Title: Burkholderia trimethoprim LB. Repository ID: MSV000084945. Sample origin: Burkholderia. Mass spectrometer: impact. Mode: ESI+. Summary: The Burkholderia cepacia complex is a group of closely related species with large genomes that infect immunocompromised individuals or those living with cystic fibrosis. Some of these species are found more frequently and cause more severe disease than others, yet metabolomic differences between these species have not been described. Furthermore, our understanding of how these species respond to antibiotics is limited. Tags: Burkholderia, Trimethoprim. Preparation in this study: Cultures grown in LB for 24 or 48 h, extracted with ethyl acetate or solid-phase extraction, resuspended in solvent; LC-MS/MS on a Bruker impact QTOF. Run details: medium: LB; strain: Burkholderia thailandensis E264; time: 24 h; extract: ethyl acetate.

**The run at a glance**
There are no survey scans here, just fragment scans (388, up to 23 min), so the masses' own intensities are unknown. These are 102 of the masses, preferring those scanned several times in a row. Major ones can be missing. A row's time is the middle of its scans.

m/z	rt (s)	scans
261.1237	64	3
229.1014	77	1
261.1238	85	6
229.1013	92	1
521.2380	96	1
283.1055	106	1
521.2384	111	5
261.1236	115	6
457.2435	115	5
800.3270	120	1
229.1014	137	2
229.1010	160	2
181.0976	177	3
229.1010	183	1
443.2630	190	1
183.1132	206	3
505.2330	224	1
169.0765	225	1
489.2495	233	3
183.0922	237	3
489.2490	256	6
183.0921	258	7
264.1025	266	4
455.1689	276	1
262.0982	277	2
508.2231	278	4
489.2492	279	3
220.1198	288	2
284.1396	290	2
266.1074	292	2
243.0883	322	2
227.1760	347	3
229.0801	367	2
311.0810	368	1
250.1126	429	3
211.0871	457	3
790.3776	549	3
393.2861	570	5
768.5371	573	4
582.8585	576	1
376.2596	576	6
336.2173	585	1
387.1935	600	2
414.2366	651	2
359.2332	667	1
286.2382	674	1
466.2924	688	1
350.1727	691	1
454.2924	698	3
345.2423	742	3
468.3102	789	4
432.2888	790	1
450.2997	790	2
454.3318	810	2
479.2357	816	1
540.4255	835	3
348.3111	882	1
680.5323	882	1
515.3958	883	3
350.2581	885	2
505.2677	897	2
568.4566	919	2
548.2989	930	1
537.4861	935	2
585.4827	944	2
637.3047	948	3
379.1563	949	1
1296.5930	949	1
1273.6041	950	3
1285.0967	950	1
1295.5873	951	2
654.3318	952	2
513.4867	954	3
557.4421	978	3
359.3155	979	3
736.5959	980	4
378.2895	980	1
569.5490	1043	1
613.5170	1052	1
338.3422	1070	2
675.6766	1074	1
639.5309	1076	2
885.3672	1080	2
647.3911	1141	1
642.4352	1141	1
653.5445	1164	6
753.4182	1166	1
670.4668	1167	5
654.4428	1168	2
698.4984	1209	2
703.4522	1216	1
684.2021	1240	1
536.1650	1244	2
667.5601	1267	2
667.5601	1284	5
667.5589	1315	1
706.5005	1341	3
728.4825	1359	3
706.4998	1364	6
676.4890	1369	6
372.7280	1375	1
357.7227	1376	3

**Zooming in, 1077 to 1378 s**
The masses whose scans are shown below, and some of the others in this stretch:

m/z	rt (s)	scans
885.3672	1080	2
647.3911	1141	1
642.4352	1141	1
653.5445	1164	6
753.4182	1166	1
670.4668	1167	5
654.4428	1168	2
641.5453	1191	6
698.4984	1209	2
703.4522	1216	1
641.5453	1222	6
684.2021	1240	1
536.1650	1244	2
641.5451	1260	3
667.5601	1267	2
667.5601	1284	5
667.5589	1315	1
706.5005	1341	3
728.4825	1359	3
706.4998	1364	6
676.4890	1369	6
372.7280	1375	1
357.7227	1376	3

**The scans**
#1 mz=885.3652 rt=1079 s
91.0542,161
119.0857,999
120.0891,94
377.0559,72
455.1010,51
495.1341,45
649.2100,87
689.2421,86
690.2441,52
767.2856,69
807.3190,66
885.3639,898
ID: [M+H]+ of C53H58O8P2; best candidate, uncertain: CC(C)(c1ccccc1)c1ccc(OP2(=O)OCC3(CO2)COP(=O)(Oc2ccc(C(C)(C)c4ccccc4)cc2C(C)(C)c2ccccc2)OC3)c(C(C)(C)c2ccccc2)c1. This scan alone may not settle the call.
Fragment ions:
- 885.3639 precursor
- 807.3190 C47H53O8P2+ (loss of C6H6)
- 767.2856 C51H45O3P2+
- 689.2421 C38H43O8P2+
- 377.0559 C14H19O8P2+
- 119.0857 C9H11+
- 91.0542 C7H7+
Candidates for C53H58O8P2 [M+H]+, with the chance of each:
- CC(C)(c1ccccc1)c1ccc(OP2(=O)OCC3(CO2)COP(=O)(Oc2ccc(C(C)(C)c4ccccc4)cc2C(C)(C)c2ccccc2)OC3)c(C(C)(C)c2ccccc2)c1, p=51%
- none of these, p=49%

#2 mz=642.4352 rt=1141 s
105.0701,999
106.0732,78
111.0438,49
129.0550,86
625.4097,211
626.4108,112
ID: Ion formula probably C38H60NO7+.
Fragment ions:
- 625.4097 C38H57O7+ (loss of NH3)
- 129.0550 C6H9O3+
- 111.0438 C6H7O2+
- 105.0701 C8H9+
Candidates for C38H56O7 [M+NH4]+, with the chance of each:
- CCCCCCCCCCCCCCCC(=O)OCC(O)C1OC(c2ccc(C)cc2)OC2COC(c3ccc(C)cc3)OC21 (in silico), p=16%
- none of these, p=84%

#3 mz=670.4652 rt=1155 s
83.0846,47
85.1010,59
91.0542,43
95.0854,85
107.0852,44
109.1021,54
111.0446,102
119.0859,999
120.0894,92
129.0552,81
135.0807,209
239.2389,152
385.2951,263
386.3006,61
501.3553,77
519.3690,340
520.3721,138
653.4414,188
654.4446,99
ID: Ion formula probably C40H64NO7+.
Fragment ions:
- 653.4414 C40H61O7+ (loss of NH3)
- 519.3690 C31H51O6+
- 385.2951 C22H41O5+
- 135.0807 C9H11O+
- 129.0552 C6H9O3+
- 119.0859 C9H11+
- 111.0446 C6H7O2+
- 109.1021 C8H13+
- 107.0852 C8H11+
- 95.0854 C7H11+
- 91.0542 C7H7+
- 85.1010 C6H13+
Candidates for C40H60O7 [M+NH4]+, with the chance of each:
- CCCCCCCCCCCCCCCC(=O)OCC(O)C1OC(c2ccc(C)c(C)c2)OC2COC(c3ccc(C)c(C)c3)OC21 (in silico), p=11%
- CCCCCCCCCCCCCCCC(=O)OC(CO)C1OC(c2ccc(C)c(C)c2)OC2COC(c3ccc(C)c(C)c3)OC21 (in silico), p=3%
- none of these, p=86%

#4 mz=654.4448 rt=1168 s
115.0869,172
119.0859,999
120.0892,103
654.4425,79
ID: Small ions: 119.0859 C9H11+, 115.0869 C5H11N2O+.

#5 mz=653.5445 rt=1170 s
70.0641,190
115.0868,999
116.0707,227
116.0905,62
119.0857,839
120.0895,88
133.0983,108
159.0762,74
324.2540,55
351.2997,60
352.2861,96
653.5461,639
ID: Ion C38H73N2O6+, likely [M+H]+ of C38H72N2O6; structure open. Likely class: Carboxylic acids and derivatives. This scan alone may not settle the call.
Fragment ions:
- 653.5461 precursor
- 352.2861 C21H38NO3+
- 351.2997 C21H39N2O2+
- 324.2540 C19H34NO3+
- 159.0762 C6H11N2O3+
- 133.0983 C5H13N2O2+
- 119.0857 C9H11+
- 116.0707 C5H10NO2+
- 115.0868 C5H11N2O+
Candidates for C38H72N2O6 [M+H]+, with the chance of each:
- CCCCCCCCCCCC(CC(=O)NC(CCCN)C(=O)O)OC(=O)CC(O)CCCCCCCC1CC1CCCCCC (in silico), p=8%
- CCCCCCCCCCCC(CC(=O)NC(CCCN)C(=O)O)OC(=O)C(O)CCCCCCCCC1CC1CCCCCC (in silico), p=4%
- none of these, p=88%

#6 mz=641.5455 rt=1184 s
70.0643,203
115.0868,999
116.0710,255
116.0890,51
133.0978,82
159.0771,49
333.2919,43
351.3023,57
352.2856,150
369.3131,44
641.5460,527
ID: Ion C37H73N2O6+, likely [M+H]+ of C37H72N2O6; structure open. Likely class: Carboxylic acids and derivatives.
Fragment ions:
- 641.5460 precursor
- 369.3131 C21H41N2O3+
- 352.2856 C21H38NO3+
- 351.3023 C21H39N2O2+
- 333.2919 C21H37N2O+
- 159.0771 C6H11N2O3+
- 133.0978 C5H13N2O2+
- 116.0710 C5H10NO2+
- 115.0868 C5H11N2O+
- 70.0643 C4H8N+

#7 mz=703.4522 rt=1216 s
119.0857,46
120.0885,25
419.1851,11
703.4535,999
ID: Ion formula probably C42H64NaO7+. This ion alone may not settle the call.
Fragment ions:
- 703.4535 precursor
- 419.1851 C24H28NaO5+
- 119.0857 C9H11+

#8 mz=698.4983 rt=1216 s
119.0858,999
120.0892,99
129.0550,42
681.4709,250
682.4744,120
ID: Ion C42H68NO7+, likely [M+NH4]+ of C42H64O7; structure open.
Fragment ions:
- 681.4709 C42H65O7+ (loss of NH3)
- 129.0550 C6H9O3+
- 119.0858 C9H11+
Candidates for C42H64O7 [M+NH4]+, with the chance of each:
- CCCCCCCCCCCCCCCCCC(=O)OCC(O)C1OC(c2ccc(C)c(C)c2)OC2COC(c3ccc(C)c(C)c3)OC21, p=33%
- none of these, p=67%

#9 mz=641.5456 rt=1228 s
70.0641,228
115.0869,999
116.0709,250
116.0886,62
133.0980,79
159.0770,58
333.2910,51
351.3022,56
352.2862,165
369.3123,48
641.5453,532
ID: Ion C37H73N2O6+, likely [M+H]+ of C37H72N2O6; structure open. Likely class: Carboxylic acids and derivatives.
Fragment ions:
- 641.5453 precursor
- 369.3123 C21H41N2O3+
- 352.2862 C21H38NO3+
- 351.3022 C21H39N2O2+
- 333.2910 C21H37N2O+
- 159.0770 C6H11N2O3+
- 133.0980 C5H13N2O2+
- 116.0709 C5H10NO2+
- 115.0869 C5H11N2O+

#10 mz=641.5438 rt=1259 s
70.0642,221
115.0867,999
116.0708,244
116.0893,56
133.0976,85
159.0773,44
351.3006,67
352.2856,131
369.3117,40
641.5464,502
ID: Ion C37H73N2O6+, likely [M+H]+ of C37H72N2O6; structure open. Likely class: Carboxylic acids and derivatives.
Fragment ions:
- 641.5464 precursor
- 369.3117 C21H41N2O3+
- 352.2856 C21H38NO3+
- 351.3006 C21H39N2O2+
- 159.0773 C6H11N2O3+
- 133.0976 C5H13N2O2+
- 116.0708 C5H10NO2+
- 115.0867 C5H11N2O+

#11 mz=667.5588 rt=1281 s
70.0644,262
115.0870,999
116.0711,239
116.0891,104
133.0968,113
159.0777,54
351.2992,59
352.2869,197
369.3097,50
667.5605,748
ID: Ion C39H75N2O6+, likely [M+H]+ of C39H74N2O6; structure open.
Fragment ions:
- 667.5605 precursor
- 352.2869 C21H38NO3+
- 159.0777 C6H11N2O3+
- 133.0968 C5H13N2O2+
- 116.0711 C5H10NO2+
- 115.0870 C5H11N2O+
- 70.0644 C4H8N+
Candidates for C39H74N2O6 [M+H]+, with the chance of each:
- CCCCCCC=CCCCCCCCC(O)CC(=O)OC(CCCCCCCCCCCCC)CC(=O)NC(CCCN)C(=O)O (in silico), p=11%
- none of these, p=89%

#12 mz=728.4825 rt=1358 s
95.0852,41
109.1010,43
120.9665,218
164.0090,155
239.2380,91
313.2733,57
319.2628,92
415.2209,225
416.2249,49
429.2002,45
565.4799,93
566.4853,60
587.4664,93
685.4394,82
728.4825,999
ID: Ion formula probably C37H72NNaO9P+.
Fragment ions:
- 728.4825 precursor
- 685.4394 C35H67NaO9P+ (loss of C2H5N)
- 587.4664 C35H64NaO5+
- 565.4799 C33H66NaO5+
- 429.2002 C19H35NaO7P+
- 313.2733 C19H37O3+
- 239.2380 C16H31O+
- 164.0090 C2H8NNaO4P+
- 109.1010 C8H13+
- 95.0852 C7H11+

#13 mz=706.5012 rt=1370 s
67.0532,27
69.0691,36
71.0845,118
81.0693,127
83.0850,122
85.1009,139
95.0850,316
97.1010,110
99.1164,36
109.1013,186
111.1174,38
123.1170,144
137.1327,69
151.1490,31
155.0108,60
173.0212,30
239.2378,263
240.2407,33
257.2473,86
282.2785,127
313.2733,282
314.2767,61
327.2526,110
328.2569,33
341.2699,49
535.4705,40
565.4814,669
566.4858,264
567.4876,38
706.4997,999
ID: [M+H]+ of C37H72NO9P; a weak lead is CCCCCCCCCCCCCCCC(=O)NCCOP(=O)(O)OCC(COC(=O)CCCCC)OC(=O)CCCCCCCCC or something close to it. Likely class: Glycerophospholipids.
Fragment ions:
- 706.4997 precursor
- 565.4814 C35H65O5+
- 535.4705 C34H63O4+
- 341.2699 C20H37O4+
- 327.2526 C19H35O4+
- 313.2733 C19H37O3+
- 282.2785 C18H36NO+
- 257.2473 C16H33O2+
- 239.2378 C16H31O+
- 173.0212 C3H10O6P+
- 155.0108 C3H8O5P+
- 151.1490 C11H19+
- 137.1327 C10H17+
- 123.1170 C9H15+
- 111.1174 C8H15+
- 109.1013 C8H13+
- 99.1164 C7H15+
- 97.1010 C7H13+
- 95.0850 C7H11+
- 85.1009 C6H13+
- 83.0850 C6H11+
- 81.0693 C6H9+
- 69.0691 C5H9+

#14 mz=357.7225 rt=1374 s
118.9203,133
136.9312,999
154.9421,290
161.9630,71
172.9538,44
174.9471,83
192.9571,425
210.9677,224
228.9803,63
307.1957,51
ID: Reads as inorganic or metal-containing ion.

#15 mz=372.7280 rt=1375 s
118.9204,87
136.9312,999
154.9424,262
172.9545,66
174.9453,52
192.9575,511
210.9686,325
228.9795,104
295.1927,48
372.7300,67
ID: Reads as inorganic or metal-containing ion.

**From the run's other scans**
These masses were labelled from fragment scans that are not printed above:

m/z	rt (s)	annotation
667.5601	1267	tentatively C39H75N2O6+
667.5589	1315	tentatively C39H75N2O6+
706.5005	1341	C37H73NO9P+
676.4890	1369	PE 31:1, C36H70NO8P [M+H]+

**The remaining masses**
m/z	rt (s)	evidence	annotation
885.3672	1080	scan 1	tentatively CC(C)(c1ccccc1)c1ccc(OP2(=O)OCC3(CO2)COP(=O)(Oc2ccc(C(C)(C)c4ccccc4)cc2C(C)(C)c2ccccc2)OC3)c(C(C)(C)c2ccccc2)c1, C53H58O8P2 [M+H]+, usually a lab contaminant
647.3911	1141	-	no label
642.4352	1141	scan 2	tentatively C38H60NO7+
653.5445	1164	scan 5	probably C38H72N2O6 [M+H]+
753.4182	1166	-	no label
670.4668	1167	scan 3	tentatively C40H64NO7+
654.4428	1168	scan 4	no label
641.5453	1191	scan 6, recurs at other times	probably C37H72N2O6 [M+H]+ (perhaps background, or a peak's tail)
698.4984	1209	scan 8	probably C42H64O7 [M+NH4]+
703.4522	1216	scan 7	tentatively C42H64NaO7+
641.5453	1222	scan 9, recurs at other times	probably C37H72N2O6 [M+H]+ (perhaps background, or a peak's tail)
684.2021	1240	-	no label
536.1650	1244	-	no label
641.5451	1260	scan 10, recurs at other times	probably C37H72N2O6 [M+H]+ (perhaps background, or a peak's tail)
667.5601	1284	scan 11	probably C39H74N2O6 [M+H]+
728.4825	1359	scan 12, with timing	probably [M+Na]+ of the molecule that gives 706.4998 (C37H72NO9P)
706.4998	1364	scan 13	tentatively CCCCCCCCCCCCCCCC(=O)NCCOP(=O)(O)OCC(COC(=O)CCCCC)OC(=O)CCCCCCCCC or an isomer, C37H72NO9P [M+H]+
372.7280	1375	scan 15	probably an inorganic or metal-containing ion
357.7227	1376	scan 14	probably an inorganic or metal-containing ion

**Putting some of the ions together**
- At 1364 s, 2 masses probably come from one molecule, tentatively CCCCCCCCCCCCCCCC(=O)NCCOP(=O)(O)OCC(COC(=O)CCCCC)OC(=O)CCCCCCCCC or an isomer (C37H72NO9P): 706.4998 [M+H]+ and 728.4825 [M+Na]+.